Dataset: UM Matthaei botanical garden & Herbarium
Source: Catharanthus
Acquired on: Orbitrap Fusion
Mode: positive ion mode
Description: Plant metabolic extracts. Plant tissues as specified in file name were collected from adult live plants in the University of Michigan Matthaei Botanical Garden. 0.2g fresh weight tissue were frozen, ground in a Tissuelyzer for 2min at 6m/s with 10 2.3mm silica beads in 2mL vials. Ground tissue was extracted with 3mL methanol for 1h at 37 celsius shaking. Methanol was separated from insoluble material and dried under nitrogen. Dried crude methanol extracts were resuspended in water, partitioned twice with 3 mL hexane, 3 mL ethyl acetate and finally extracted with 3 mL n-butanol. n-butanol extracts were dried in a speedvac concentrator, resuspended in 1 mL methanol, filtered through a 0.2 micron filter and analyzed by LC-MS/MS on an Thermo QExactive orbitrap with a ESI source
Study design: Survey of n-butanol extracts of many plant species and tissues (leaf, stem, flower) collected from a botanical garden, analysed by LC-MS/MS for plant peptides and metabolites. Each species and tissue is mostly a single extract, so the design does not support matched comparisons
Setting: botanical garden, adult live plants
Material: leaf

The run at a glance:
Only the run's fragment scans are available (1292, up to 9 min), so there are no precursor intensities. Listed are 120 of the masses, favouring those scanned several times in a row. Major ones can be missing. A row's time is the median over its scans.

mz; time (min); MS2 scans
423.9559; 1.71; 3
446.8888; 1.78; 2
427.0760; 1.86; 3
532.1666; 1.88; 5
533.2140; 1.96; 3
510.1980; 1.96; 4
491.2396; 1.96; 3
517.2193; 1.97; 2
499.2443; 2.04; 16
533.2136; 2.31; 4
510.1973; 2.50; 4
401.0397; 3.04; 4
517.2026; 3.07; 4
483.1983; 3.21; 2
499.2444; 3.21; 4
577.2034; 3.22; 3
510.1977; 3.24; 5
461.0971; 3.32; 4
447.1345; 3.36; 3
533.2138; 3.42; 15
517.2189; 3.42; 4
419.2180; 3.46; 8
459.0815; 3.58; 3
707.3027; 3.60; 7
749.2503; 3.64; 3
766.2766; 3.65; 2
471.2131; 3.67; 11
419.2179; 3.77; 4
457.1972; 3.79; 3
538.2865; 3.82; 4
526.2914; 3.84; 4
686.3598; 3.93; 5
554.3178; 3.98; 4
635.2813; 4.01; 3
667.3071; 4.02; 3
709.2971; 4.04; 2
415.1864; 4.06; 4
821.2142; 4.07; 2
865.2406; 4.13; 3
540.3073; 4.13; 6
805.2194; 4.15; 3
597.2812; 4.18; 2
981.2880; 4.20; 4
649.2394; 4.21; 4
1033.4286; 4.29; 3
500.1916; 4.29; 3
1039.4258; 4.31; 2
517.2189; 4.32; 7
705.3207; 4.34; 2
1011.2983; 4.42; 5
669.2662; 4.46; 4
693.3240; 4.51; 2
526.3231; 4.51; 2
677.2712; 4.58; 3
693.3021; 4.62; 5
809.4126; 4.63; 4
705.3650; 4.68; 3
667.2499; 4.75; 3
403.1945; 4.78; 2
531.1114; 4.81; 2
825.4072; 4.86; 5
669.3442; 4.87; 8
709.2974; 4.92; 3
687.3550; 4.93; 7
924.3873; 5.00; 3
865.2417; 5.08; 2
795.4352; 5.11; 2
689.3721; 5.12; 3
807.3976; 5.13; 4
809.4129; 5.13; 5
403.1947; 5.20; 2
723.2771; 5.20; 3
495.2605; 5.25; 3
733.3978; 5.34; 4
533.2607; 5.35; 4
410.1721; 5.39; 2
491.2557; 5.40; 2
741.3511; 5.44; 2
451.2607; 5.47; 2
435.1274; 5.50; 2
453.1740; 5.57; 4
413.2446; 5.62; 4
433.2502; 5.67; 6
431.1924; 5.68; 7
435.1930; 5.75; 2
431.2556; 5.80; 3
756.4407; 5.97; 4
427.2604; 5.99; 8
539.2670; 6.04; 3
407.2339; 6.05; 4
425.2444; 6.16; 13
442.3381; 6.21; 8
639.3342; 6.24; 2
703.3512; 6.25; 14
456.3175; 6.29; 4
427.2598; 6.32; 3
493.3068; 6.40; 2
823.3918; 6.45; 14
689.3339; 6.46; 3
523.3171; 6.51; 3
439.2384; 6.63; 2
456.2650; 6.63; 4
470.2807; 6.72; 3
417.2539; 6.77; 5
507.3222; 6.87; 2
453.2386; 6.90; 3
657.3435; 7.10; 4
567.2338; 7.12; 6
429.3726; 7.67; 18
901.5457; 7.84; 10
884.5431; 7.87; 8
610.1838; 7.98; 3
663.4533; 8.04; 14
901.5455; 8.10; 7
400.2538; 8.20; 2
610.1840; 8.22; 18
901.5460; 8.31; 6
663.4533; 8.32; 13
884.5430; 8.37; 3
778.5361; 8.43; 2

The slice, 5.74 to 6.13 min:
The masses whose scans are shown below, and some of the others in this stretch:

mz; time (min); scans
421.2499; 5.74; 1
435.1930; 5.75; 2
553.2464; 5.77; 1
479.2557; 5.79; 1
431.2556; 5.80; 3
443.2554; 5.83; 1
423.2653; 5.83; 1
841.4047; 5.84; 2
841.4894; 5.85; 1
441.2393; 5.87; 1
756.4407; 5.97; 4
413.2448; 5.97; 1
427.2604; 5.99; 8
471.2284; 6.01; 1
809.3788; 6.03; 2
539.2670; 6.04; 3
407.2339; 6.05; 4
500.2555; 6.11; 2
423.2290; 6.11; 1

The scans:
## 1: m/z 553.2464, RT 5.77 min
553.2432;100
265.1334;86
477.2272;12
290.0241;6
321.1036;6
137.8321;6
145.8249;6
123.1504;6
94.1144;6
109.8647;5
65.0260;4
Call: Formula candidates: C32H38KN2O4+, score 0.18.

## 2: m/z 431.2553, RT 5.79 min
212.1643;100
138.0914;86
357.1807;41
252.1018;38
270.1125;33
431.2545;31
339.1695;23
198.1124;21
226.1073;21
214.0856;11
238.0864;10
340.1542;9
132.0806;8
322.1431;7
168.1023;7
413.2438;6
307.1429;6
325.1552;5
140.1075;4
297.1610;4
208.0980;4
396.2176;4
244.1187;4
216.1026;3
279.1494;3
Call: C24H35N2O5+; most likely C24H34N2O5 as [M+H]+. No structure assigned. Estimated probability 0.90.
Assigned peaks:
  431.2545 C24H35N2O5+ precursor
  413.2438 C24H33N2O4+ (loss of H2O)
  396.2176 C24H30NO4+ (loss of H2O + NH3)
  357.1807 C20H25N2O4+ (loss of C4H10O)
  297.1610 C18H21N2O2+
  270.1125 C16H16NO3+
  226.1073 C11H16NO4+
  214.0856 C13H12NO2+
  212.1643 C12H22NO2+
  208.0980 C11H14NO3+
  198.1124 C10H16NO3+
  168.1023 C9H14NO2+
  140.1075 C8H14NO+
  138.0914 C8H12NO+
  132.0806 C9H10N+

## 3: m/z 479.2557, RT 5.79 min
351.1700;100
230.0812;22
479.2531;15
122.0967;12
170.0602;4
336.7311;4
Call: Ion formula probably C28H35N2O5+. This scan alone may not settle the call. Estimated probability 0.55.
Assigned peaks:
  479.2531 C28H35N2O5+ precursor
  351.1700 C21H23N2O3+
  230.0812 C13H12NO3+
  170.0602 C11H8NO+
  122.0967 C8H12N+

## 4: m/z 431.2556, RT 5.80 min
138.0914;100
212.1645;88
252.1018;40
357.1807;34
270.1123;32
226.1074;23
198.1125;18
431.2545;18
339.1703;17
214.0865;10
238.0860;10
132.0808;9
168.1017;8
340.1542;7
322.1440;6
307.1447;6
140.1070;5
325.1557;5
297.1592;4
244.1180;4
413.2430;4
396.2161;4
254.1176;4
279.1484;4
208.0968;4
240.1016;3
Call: C24H35N2O5+; most likely C24H34N2O5 as [M+H]+. No structure assigned. Estimated probability 0.90.
Assigned peaks:
  431.2545 C24H35N2O5+ precursor
  413.2430 C24H33N2O4+ (loss of H2O)
  396.2161 C24H30NO4+ (loss of H2O + NH3)
  357.1807 C20H25N2O4+ (loss of C4H10O)
  297.1592 C18H21N2O2+
  270.1123 C16H16NO3+
  244.1180 C11H18NO5+
  226.1074 C11H16NO4+
  214.0865 C13H12NO2+
  212.1645 C12H22NO2+
  198.1125 C10H16NO3+
  168.1017 C9H14NO2+
  140.1070 C8H14NO+
  138.0914 C8H12NO+
  132.0808 C9H10N+

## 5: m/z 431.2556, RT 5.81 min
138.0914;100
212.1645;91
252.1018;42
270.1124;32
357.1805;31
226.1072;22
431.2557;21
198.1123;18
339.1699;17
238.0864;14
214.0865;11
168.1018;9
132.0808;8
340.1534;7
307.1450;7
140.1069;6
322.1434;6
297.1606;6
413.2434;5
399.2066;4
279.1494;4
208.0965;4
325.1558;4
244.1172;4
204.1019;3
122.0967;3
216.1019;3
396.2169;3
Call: C24H35N2O5+; most likely C24H34N2O5 as [M+H]+. No structure assigned. Estimated probability 0.90.
Assigned peaks:
  431.2557 C24H35N2O5+ precursor
  413.2434 C24H33N2O4+ (loss of H2O)
  357.1805 C20H25N2O4+ (loss of C4H10O)
  297.1606 C18H21N2O2+
  270.1124 C16H16NO3+
  226.1072 C11H16NO4+
  214.0865 C13H12NO2+
  212.1645 C12H22NO2+
  208.0965 C11H14NO3+
  198.1123 C10H16NO3+
  168.1018 C9H14NO2+
  140.1069 C8H14NO+
  138.0914 C8H12NO+
  132.0808 C9H10N+

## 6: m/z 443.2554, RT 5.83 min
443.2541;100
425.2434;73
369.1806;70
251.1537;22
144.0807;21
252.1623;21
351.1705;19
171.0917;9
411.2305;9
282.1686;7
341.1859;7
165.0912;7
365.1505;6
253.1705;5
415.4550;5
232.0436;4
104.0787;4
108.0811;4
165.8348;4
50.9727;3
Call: Losses from the precursor: CH4O to 411.2305. Fragments with one fitting formula: 171.0917 C11H11N2+, 144.0807 C10H10N+, 108.0811 C7H10N+.

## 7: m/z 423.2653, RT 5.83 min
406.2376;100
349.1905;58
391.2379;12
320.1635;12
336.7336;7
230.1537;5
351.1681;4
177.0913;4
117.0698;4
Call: Ion formula probably C26H35N2O3+. Estimated probability 0.89.
Assigned peaks:
  406.2376 C26H32NO3+ (loss of NH3)
  391.2379 C25H31N2O2+ (loss of CH4O)
  349.1905 C22H25N2O2+ (loss of C4H10O)
  320.1635 C21H22NO2+
  230.1537 C15H20NO+
  177.0913 C11H13O2+

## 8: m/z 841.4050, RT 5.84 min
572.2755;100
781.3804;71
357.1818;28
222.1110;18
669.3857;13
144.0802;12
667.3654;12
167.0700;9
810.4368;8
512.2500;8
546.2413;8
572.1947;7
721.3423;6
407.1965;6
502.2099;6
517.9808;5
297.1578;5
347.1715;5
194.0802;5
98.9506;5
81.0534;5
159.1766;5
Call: Tentatively CCC(=O)C(O)C1CN(C=O)CCc2c([nH]c3ccccc23)C(C(=O)OC)(c2cc3c(cc2OC)N(C)C2C(O)(C(=O)OC)C(OC(C)=O)C4(CC)C=CCN5CCC32C54)C1 or a related isomer (C46H56N4O11, [M+H]+). Estimated probability 0.51.
Assigned peaks:
  781.3804 C44H53N4O9+ (loss of C2H4O2)
  572.2755 C33H38N3O6+
  572.1947 C32H30NO9+
  546.2413 C34H32N3O4+
  512.2500 C25H38NO10+
  407.1965 C24H27N2O4+
  357.1818 C20H25N2O4+
  167.0700 C9H11O3+
  144.0802 C10H10N+
Ranked candidates for C46H56N4O11 [M+H]+:
  CCC(=O)C(O)C1CN(C=O)CCc2c([nH]c3ccccc23)C(C(=O)OC)(c2cc3c(cc2OC)N(C)C2C(O)(C(=O)OC)C(OC(C)=O)C4(CC)C=CCN5CCC32C54)C1: 0.33
  CCC1(O)CC2CC(C(=O)OC)(c3cc4c(cc3OC)N(C=O)C3C(O)(C(=O)OC)C(OC(C)=O)C5(CC)C=CCN6CCC43C65)c3[nH]c4ccccc4c3CC[N+]([O-])(C2)C1: 0.05
  CCC1(O)CN2CCc3c([nH]c4ccccc34)C(C(=O)OC)(c3cc4c(cc3OC)N(C=O)C3C(O)(C(=O)OC)C(OC(C)=O)C5(CC)C=CCN6CCC43C65)CC(C2)C1O: 0.04
  CCC(O)CC1CN(C=O)CCc2c([nH]c3ccccc23)C(C(=O)OC)(c2cc3c(cc2OC)N(C=O)C2C(O)(C(=O)OC)C(OC(C)=O)C4(CC)C=CCN5CCC32C54)C1: 0.03
  something else: 0.55

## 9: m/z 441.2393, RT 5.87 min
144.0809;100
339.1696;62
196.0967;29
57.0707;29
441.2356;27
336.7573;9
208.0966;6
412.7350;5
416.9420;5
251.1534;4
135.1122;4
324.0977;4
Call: Ion formula probably C25H33N2O5+. This scan alone may not settle the call. Estimated probability 0.78.
Assigned peaks:
  441.2356 C25H33N2O5+ precursor
  339.1696 C20H23N2O3+
  251.1534 C17H19N2+
  208.0966 C11H14NO3+
  196.0967 C10H14NO3+
  144.0809 C10H10N+
  135.1122 C5H15N2O2+
  57.0707 C4H9+

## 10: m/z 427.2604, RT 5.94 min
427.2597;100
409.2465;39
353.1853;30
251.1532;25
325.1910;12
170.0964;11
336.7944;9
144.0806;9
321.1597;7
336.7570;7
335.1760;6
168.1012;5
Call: C25H35N2O4+; most likely C25H34N2O4 as [M+H]+. No structure assigned.

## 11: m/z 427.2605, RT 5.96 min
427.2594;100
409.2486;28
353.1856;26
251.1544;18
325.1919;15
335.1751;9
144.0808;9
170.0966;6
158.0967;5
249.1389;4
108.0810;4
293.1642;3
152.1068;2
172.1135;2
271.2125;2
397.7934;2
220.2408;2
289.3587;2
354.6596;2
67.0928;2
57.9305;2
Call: C25H35N2O4+; most likely C25H34N2O4 as [M+H]+. No structure assigned. Estimated probability 0.97.
Assigned peaks:
  427.2594 C25H35N2O4+ precursor
  409.2486 C25H33N2O3+ (loss of H2O)
  353.1856 C21H25N2O3+ (loss of C4H10O)
  325.1919 C20H25N2O2+
  293.1642 C19H21N2O+
  251.1544 C17H19N2+
  249.1389 C17H17N2+
  170.0966 C12H12N+
  158.0967 C11H12N+
  152.1068 C9H14NO+
  144.0808 C10H10N+
  108.0810 C7H10N+

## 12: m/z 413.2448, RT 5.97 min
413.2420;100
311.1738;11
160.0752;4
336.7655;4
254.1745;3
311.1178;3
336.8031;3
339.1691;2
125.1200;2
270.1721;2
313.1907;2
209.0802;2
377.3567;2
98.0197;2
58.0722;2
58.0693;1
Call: Ion formula probably C24H33N2O4+. May be an in-source fragment.

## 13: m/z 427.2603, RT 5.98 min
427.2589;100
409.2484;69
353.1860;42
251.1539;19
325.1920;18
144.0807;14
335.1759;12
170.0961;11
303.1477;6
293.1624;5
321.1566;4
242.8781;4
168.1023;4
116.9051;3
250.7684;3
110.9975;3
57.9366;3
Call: C25H35N2O4+; most likely C25H34N2O4 as [M+H]+. No structure assigned. Estimated probability 0.98.
Assigned peaks:
  427.2589 C25H35N2O4+ precursor
  409.2484 C25H33N2O3+ (loss of H2O)
  353.1860 C21H25N2O3+ (loss of C4H10O)
  325.1920 C20H25N2O2+
  251.1539 C17H19N2+
  170.0961 C12H12N+
  168.1023 C9H14NO2+
  144.0807 C10H10N+

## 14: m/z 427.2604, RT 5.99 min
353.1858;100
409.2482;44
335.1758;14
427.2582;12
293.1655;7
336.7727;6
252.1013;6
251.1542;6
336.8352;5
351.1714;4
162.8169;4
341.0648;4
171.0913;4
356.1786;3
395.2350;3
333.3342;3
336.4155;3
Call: C25H35N2O4+; most likely C25H34N2O4 as [M+H]+. No structure assigned. Estimated probability 0.89.
Assigned peaks:
  427.2582 C25H35N2O4+ precursor
  409.2482 C25H33N2O3+ (loss of H2O)
  353.1858 C21H25N2O3+ (loss of C4H10O)
  293.1655 C19H21N2O+
  252.1013 C16H14NO2+
  251.1542 C17H19N2+

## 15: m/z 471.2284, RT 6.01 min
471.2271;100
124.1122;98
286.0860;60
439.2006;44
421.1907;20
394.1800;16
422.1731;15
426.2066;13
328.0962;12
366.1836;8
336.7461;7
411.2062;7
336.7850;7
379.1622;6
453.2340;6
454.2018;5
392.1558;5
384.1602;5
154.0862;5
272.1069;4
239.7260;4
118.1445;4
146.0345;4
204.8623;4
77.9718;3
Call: Losses from the precursor: CH3NO to 426.2066. Formula candidates: C29H31N2O4+, score 0.80; C21H35N4O6S+, score 0.19. The first would be C29H30N2O4 as [M+H]+. If C29H31N2O4+: peaks explained: 454.2018 C29H28NO4+, 439.2006 C28H27N2O3+, 426.2066 C28H28NO3+, 421.1907 C28H25N2O2+, 411.2062 C27H27N2O2+, 394.1800 C27H24NO2+, 384.1602 C25H22NO3+, 328.0962 C21H14NO3+, 286.0860 C19H12NO2+, 272.1069 C19H14NO+, 154.0862 C8H12NO2+, 124.1122 C8H14N+.

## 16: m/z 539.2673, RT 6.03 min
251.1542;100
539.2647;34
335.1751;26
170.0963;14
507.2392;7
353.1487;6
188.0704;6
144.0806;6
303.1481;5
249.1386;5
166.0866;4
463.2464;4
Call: C32H35N4O4+; most likely C32H34N4O4 as [M+H]+. No structure assigned. Estimated probability 0.81.
Assigned peaks:
  539.2647 C32H35N4O4+ precursor
  507.2392 C31H31N4O3+ (loss of CH4O)
  353.1487 C20H21N2O4+
  335.1751 C21H23N2O2+
  303.1481 C20H19N2O+
  251.1542 C17H19N2+
  249.1386 C17H17N2+
  188.0704 C11H10NO2+
  170.0963 C12H12N+
  144.0806 C10H10N+
Ranked candidates for C32H34N4O4 [M+H]+:
  CC=C1CN2CCc3c([nH]c4ccccc34)C2CC1C(C(=O)OC)C1NC(C(=O)O)Cc2c1[nH]c1ccccc21 (in silico): 0.15
  something else: 0.85

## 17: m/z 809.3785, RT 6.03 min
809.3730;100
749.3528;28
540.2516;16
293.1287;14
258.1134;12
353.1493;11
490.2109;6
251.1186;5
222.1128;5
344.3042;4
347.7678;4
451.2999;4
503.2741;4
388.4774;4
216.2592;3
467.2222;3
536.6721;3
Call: C45H53N4O10+; most likely C45H52N4O10 as [M+H]+. No structure assigned. Estimated probability 0.89.
Assigned peaks:
  809.3730 C45H53N4O10+ precursor
  749.3528 C43H49N4O8+ (loss of C2H4O2)
  353.1493 C20H21N2O4+
  293.1287 C18H17N2O2+
  258.1134 C15H16NO3+
  251.1186 C16H15N2O+
  222.1128 C12H16NO3+

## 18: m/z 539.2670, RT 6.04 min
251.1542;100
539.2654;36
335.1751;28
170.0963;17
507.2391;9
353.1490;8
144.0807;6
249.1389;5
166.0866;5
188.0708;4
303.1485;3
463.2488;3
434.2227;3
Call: C32H35N4O4+; most likely C32H34N4O4 as [M+H]+. No structure assigned. Estimated probability 0.81.
Assigned peaks:
  539.2654 C32H35N4O4+ precursor
  507.2391 C31H31N4O3+ (loss of CH4O)
  353.1490 C20H21N2O4+
  335.1751 C21H23N2O2+
  251.1542 C17H19N2+
  249.1389 C17H17N2+
  170.0963 C12H12N+
  166.0866 C9H12NO2+
  144.0807 C10H10N+
Ranked candidates for C32H34N4O4 [M+H]+:
  CC=C1CN2CCc3c([nH]c4ccccc34)C2CC1C(C(=O)OC)C1NC(C(=O)O)Cc2c1[nH]c1ccccc21 (in silico): 0.15
  something else: 0.85

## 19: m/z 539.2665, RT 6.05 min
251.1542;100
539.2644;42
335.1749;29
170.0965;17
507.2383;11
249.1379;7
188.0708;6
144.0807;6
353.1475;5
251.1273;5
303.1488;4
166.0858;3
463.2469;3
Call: C32H35N4O4+; most likely C32H34N4O4 as [M+H]+. No structure assigned. Estimated probability 0.80.
Assigned peaks:
  539.2644 C32H35N4O4+ precursor
  507.2383 C31H31N4O3+ (loss of CH4O)
  335.1749 C21H23N2O2+
  303.1488 C20H19N2O+
  251.1542 C17H19N2+
  251.1273 C14H19O4+
  249.1379 C17H17N2+
  188.0708 C11H10NO2+
  170.0965 C12H12N+
  144.0807 C10H10N+
Ranked candidates for C32H34N4O4 [M+H]+:
  CC=C1CN2CCc3c([nH]c4ccccc34)C2CC1C(C(=O)OC)C1NC(C(=O)O)Cc2c1[nH]c1ccccc21 (in silico): 0.15
  something else: 0.85

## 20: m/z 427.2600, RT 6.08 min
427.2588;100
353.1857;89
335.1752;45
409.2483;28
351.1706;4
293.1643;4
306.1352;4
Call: C25H35N2O4+; most likely C25H34N2O4 as [M+H]+. No structure assigned. Estimated probability 0.91.
Assigned peaks:
  427.2588 C25H35N2O4+ precursor
  409.2483 C25H33N2O3+ (loss of H2O)
  353.1857 C21H25N2O3+ (loss of C4H10O)
  293.1643 C19H21N2O+

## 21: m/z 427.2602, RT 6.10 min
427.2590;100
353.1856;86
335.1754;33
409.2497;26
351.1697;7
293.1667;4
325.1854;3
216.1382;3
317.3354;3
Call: C25H35N2O4+; most likely C25H34N2O4 as [M+H]+. No structure assigned. Estimated probability 0.91.
Assigned peaks:
  427.2590 C25H35N2O4+ precursor
  409.2497 C25H33N2O3+ (loss of H2O)
  353.1856 C21H25N2O3+ (loss of C4H10O)

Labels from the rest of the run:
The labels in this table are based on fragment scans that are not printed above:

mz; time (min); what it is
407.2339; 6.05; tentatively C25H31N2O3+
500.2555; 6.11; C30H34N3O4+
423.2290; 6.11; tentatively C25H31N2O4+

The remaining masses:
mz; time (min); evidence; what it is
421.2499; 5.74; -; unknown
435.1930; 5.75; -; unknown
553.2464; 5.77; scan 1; unknown
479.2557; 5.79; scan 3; tentatively C28H35N2O5+
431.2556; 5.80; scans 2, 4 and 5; probably C24H34N2O5 [M+H]+
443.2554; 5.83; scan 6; unknown
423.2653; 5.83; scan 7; tentatively C26H35N2O3+
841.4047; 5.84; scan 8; tentatively CCC(=O)C(O)C1CN(C=O)CCc2c([nH]c3ccccc23)C(C(=O)OC)(c2cc3c(cc2OC)N(C)C2C(O)(C(=O)OC)C(OC(C)=O)C4(CC)C=CCN5CCC32C54)C1 or an isomer, C46H56N4O11 [M+H]+
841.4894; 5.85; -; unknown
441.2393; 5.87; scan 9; tentatively C25H33N2O5+
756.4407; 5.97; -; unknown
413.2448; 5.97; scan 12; tentatively C24H33N2O4+
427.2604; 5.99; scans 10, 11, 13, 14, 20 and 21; probably C25H34N2O4 [M+H]+
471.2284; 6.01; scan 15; unknown
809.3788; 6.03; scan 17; probably C45H52N4O10 [M+H]+
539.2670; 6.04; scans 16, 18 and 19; probably C32H34N4O4 [M+H]+